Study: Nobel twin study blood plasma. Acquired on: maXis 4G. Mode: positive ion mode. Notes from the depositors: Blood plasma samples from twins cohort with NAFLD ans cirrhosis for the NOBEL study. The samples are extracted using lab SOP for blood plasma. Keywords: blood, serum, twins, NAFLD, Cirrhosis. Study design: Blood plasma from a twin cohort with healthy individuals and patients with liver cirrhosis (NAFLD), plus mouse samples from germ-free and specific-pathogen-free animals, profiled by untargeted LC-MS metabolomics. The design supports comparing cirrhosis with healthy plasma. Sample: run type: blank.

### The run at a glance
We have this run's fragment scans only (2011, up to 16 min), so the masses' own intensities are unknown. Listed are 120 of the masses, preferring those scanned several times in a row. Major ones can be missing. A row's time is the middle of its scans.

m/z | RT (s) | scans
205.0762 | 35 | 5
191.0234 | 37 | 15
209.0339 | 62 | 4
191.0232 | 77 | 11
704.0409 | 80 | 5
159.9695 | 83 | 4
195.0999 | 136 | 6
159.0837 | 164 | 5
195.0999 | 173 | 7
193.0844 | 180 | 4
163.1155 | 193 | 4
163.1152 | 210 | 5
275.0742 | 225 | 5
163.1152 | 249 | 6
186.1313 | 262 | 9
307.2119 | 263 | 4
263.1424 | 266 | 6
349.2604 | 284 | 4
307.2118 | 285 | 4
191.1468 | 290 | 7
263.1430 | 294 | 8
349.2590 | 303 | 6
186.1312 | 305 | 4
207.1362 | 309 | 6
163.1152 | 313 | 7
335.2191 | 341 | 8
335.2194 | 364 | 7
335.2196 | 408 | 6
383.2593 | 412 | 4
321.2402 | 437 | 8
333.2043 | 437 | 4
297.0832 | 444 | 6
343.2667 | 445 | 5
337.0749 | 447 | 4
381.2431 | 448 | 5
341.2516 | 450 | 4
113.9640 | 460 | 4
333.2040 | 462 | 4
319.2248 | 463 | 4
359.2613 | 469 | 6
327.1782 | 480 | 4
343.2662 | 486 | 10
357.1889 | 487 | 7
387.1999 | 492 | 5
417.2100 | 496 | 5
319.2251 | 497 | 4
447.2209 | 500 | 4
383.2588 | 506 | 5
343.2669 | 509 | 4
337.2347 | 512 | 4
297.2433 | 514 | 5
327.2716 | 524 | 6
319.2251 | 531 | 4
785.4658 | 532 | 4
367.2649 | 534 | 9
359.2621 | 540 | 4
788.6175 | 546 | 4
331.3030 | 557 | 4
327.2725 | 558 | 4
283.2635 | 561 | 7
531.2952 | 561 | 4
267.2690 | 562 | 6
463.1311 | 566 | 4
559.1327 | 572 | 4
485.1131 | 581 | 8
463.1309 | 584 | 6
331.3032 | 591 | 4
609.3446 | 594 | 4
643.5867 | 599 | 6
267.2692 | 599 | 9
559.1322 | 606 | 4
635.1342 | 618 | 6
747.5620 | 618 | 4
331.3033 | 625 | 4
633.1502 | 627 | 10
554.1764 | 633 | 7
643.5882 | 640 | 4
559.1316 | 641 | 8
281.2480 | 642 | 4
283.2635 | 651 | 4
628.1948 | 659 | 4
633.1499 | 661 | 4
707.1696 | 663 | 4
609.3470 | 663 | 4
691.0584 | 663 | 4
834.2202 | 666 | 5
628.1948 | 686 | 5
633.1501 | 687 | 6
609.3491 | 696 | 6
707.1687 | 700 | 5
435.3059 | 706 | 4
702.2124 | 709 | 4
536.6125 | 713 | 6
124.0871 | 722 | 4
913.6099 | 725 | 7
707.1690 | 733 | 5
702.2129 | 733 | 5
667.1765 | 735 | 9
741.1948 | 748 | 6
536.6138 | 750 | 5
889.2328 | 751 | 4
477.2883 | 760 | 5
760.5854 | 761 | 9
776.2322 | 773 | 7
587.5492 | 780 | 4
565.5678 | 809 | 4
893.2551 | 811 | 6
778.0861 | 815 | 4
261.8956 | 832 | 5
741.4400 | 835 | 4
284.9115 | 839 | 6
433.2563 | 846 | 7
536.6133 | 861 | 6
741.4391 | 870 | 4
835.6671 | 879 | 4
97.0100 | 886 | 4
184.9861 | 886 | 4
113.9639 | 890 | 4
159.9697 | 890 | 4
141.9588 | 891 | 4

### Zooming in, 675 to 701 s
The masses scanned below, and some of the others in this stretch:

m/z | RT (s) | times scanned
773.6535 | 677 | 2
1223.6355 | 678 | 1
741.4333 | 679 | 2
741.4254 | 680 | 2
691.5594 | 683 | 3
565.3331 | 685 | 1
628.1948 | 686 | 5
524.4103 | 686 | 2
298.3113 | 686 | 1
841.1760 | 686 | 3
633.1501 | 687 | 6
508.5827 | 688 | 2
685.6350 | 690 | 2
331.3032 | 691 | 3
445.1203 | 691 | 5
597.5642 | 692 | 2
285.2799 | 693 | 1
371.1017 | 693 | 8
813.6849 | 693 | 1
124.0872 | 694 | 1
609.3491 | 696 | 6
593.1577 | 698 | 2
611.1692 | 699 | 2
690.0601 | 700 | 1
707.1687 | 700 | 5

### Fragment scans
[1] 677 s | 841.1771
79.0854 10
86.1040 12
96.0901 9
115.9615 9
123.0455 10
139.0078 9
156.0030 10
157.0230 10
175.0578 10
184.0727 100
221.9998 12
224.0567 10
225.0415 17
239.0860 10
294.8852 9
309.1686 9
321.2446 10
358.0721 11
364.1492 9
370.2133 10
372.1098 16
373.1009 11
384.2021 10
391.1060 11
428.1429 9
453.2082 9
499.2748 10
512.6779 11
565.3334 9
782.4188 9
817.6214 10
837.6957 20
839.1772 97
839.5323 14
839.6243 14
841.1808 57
Formula: undetermined. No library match.

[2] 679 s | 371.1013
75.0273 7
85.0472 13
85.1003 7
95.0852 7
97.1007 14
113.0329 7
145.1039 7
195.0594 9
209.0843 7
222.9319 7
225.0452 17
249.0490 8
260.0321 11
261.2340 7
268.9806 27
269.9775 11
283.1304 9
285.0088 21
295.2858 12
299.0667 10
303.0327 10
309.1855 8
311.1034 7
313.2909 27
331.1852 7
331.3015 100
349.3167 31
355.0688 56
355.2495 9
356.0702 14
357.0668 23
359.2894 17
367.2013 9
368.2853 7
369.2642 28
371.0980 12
Fragments with one fitting formula: 97.1007 C7H13+, 95.0852 C7H11+, 85.1003 C6H13+. Formula: undetermined. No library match.

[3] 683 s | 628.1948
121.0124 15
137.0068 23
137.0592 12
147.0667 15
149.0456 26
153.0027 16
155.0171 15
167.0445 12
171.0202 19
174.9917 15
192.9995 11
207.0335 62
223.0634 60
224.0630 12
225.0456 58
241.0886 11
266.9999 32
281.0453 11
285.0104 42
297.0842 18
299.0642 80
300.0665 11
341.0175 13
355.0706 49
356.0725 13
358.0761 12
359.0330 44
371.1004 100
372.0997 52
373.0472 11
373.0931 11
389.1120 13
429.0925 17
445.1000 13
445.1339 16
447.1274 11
Likely siloxane background ion. This scan alone may not settle the call. (p = 0.93)

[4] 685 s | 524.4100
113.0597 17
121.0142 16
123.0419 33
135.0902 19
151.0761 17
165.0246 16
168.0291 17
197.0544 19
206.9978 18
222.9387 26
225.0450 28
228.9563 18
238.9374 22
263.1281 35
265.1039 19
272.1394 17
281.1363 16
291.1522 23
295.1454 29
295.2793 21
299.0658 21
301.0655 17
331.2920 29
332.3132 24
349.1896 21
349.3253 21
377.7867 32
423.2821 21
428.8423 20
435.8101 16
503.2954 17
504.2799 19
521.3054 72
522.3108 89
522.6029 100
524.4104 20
Fragments with one fitting formula: 151.0761 C9H11O2+, 113.0597 C6H9O2+. Formula: undetermined. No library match.

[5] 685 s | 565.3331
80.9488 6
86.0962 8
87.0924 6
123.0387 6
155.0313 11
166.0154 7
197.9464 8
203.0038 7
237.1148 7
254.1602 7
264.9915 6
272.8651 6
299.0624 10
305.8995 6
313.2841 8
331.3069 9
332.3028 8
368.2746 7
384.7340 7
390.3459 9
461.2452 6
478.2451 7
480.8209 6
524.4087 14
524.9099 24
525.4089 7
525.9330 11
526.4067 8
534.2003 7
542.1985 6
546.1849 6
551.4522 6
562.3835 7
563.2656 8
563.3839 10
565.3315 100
Fragments with one fitting formula: 87.0924 C4H11N2+, 86.0962 C5H12N+. Formula: undetermined. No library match.

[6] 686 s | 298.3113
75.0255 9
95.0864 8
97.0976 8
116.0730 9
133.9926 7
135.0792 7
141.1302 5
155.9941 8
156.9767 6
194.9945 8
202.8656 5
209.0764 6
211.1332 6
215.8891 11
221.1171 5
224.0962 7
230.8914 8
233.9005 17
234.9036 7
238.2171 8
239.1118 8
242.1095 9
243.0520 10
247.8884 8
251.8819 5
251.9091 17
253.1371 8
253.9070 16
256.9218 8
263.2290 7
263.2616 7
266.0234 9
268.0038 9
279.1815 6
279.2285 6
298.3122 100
Tentative composition C19H40NO+.

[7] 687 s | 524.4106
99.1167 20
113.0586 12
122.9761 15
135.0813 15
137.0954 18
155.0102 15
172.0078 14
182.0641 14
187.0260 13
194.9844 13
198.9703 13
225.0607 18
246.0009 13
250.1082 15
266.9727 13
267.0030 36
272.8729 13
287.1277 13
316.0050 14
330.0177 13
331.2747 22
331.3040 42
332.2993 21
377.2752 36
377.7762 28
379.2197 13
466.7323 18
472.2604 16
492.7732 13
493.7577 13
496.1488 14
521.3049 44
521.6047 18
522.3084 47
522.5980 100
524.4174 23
Fragments with one fitting formula: 135.0813 C9H11O+, 99.1167 C7H15+. Formula: undetermined. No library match.

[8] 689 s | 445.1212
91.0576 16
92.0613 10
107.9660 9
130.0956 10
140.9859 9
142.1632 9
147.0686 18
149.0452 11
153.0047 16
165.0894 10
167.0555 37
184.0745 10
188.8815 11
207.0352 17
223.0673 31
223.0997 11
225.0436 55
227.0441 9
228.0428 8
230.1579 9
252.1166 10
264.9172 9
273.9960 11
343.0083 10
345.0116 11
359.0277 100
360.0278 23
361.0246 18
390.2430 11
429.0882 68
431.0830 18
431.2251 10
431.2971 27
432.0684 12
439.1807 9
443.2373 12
Likely siloxane background ion. This scan alone may not settle the call. (p = 0.91)

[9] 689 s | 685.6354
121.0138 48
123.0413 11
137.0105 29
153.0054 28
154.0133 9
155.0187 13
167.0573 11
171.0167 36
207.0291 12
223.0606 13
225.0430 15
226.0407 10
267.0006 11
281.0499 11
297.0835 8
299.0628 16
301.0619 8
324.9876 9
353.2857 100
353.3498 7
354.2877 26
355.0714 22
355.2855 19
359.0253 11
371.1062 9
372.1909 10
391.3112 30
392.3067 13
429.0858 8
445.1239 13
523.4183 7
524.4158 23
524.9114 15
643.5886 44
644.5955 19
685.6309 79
Precursor loses C3H6 to 643.5886. Fragments with one fitting formula: 154.0133 C6H4NO4+. Formula: undetermined. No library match.

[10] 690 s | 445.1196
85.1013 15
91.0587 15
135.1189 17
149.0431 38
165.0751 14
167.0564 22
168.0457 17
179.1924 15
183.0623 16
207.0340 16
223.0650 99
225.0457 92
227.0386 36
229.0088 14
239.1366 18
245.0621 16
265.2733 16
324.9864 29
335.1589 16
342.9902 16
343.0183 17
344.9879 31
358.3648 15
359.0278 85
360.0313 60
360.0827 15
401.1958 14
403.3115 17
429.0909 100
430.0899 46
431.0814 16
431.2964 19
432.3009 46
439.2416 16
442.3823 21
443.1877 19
Likely siloxane background ion. This scan alone may not settle the call. (p = 0.93)

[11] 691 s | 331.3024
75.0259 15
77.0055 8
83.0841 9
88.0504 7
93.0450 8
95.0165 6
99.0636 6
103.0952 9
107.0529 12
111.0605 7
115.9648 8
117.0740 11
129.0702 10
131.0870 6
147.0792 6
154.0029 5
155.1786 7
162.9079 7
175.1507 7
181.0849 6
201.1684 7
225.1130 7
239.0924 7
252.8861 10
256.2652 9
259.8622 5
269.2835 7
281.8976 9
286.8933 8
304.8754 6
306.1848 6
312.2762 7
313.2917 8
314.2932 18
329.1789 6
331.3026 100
Precursor loses H2O to 313.2917. Fragments with one fitting formula: 155.1786 C11H23+, 129.0702 C10H9+, 93.0450 C5H5N2+. Formula: undetermined. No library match.

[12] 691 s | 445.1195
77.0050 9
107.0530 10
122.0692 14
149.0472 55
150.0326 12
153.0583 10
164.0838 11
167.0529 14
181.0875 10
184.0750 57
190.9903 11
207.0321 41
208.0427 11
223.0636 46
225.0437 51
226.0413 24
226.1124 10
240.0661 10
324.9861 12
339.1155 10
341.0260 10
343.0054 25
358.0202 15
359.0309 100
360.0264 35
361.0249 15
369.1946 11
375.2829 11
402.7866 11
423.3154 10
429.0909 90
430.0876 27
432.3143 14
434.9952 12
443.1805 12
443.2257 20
Likely siloxane background ion. This scan alone may not settle the call. (p = 0.93)

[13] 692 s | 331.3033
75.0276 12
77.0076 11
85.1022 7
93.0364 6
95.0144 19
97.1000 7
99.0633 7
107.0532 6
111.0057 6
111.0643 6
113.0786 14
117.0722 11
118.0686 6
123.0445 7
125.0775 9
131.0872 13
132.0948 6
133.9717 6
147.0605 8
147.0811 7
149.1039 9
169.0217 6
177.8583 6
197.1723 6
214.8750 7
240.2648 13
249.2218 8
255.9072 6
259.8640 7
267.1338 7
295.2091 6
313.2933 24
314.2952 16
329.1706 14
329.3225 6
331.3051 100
Precursor loses H2O to 313.2933. Fragments with one fitting formula: 123.0445 C7H7O2+. Formula: undetermined. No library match.

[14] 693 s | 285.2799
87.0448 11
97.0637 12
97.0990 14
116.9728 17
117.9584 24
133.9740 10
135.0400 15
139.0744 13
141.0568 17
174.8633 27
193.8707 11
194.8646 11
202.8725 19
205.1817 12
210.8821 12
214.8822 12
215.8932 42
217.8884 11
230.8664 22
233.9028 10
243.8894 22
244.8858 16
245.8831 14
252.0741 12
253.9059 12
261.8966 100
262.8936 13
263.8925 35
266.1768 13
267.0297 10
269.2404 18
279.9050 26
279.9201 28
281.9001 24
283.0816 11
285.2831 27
Tentative composition C18H37O2+. This scan alone may not settle the call. Much of the strong signal is not assigned to this ion.

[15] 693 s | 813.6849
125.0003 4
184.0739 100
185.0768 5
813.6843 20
Level 3: SM 42:2;O2 | C47H93N2O6P | [M+H]+. Only the total of carbons and double bonds is known.
Peak formulas, by exact mass:
813.6843 C47H94N2O6P+ precursor
184.0739 C5H15NO4P+
125.0003 C2H6O4P+

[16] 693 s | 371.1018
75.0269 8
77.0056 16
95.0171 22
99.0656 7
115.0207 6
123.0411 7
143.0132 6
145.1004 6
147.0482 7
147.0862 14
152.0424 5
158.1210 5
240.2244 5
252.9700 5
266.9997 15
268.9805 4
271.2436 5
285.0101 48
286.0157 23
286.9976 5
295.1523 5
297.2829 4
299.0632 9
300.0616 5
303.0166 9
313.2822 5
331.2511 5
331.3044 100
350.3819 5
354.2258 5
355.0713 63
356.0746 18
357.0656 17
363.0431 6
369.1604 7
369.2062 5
Fragments with one fitting formula: 145.1004 C11H13+, 99.0656 C3H7N4+. Formula: undetermined. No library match.

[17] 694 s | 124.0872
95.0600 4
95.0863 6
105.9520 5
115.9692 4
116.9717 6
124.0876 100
Tentative composition C6H10N3+. This scan alone may not settle the call.

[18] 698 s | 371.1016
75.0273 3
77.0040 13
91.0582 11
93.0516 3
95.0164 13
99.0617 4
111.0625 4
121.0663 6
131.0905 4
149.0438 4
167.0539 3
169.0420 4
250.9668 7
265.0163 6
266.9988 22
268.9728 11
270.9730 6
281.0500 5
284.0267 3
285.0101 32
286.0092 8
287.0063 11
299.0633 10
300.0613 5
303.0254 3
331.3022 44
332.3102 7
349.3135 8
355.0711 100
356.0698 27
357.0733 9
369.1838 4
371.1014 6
Likely siloxane background ion. (p = 0.95)

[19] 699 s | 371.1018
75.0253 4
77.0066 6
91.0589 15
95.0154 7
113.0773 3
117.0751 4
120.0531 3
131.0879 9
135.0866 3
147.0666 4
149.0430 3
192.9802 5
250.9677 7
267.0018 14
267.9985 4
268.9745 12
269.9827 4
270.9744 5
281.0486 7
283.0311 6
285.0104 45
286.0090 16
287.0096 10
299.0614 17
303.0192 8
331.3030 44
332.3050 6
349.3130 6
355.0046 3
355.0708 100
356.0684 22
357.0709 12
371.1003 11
Likely siloxane background ion. (p = 0.95)

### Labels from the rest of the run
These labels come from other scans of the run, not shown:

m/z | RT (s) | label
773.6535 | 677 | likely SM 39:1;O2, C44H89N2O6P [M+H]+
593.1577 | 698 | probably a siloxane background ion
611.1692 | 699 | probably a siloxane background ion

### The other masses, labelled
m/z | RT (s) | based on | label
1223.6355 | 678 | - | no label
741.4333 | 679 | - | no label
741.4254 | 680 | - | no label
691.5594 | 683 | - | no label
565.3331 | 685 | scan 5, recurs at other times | no label (perhaps background, or a peak's tail)
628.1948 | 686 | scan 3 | probably a siloxane background ion
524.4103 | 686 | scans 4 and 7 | no label
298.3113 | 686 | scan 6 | tentatively C19H40NO+
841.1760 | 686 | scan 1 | no label
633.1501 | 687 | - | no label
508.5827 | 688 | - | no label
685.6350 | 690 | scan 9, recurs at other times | no label (perhaps background, or a peak's tail)
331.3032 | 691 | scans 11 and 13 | no label
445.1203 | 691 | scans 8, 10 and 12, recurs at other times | probably a siloxane background ion (perhaps background, or a peak's tail)
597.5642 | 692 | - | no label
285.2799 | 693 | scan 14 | tentatively C18H37O2+ (the spectrum may be mixed)
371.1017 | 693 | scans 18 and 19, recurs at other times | probably a siloxane background ion (perhaps background, or a peak's tail)
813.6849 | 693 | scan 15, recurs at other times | SM 42:2;O2, C47H93N2O6P [M+H]+ (perhaps background, or a peak's tail)
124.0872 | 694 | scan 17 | tentatively C6H10N3+
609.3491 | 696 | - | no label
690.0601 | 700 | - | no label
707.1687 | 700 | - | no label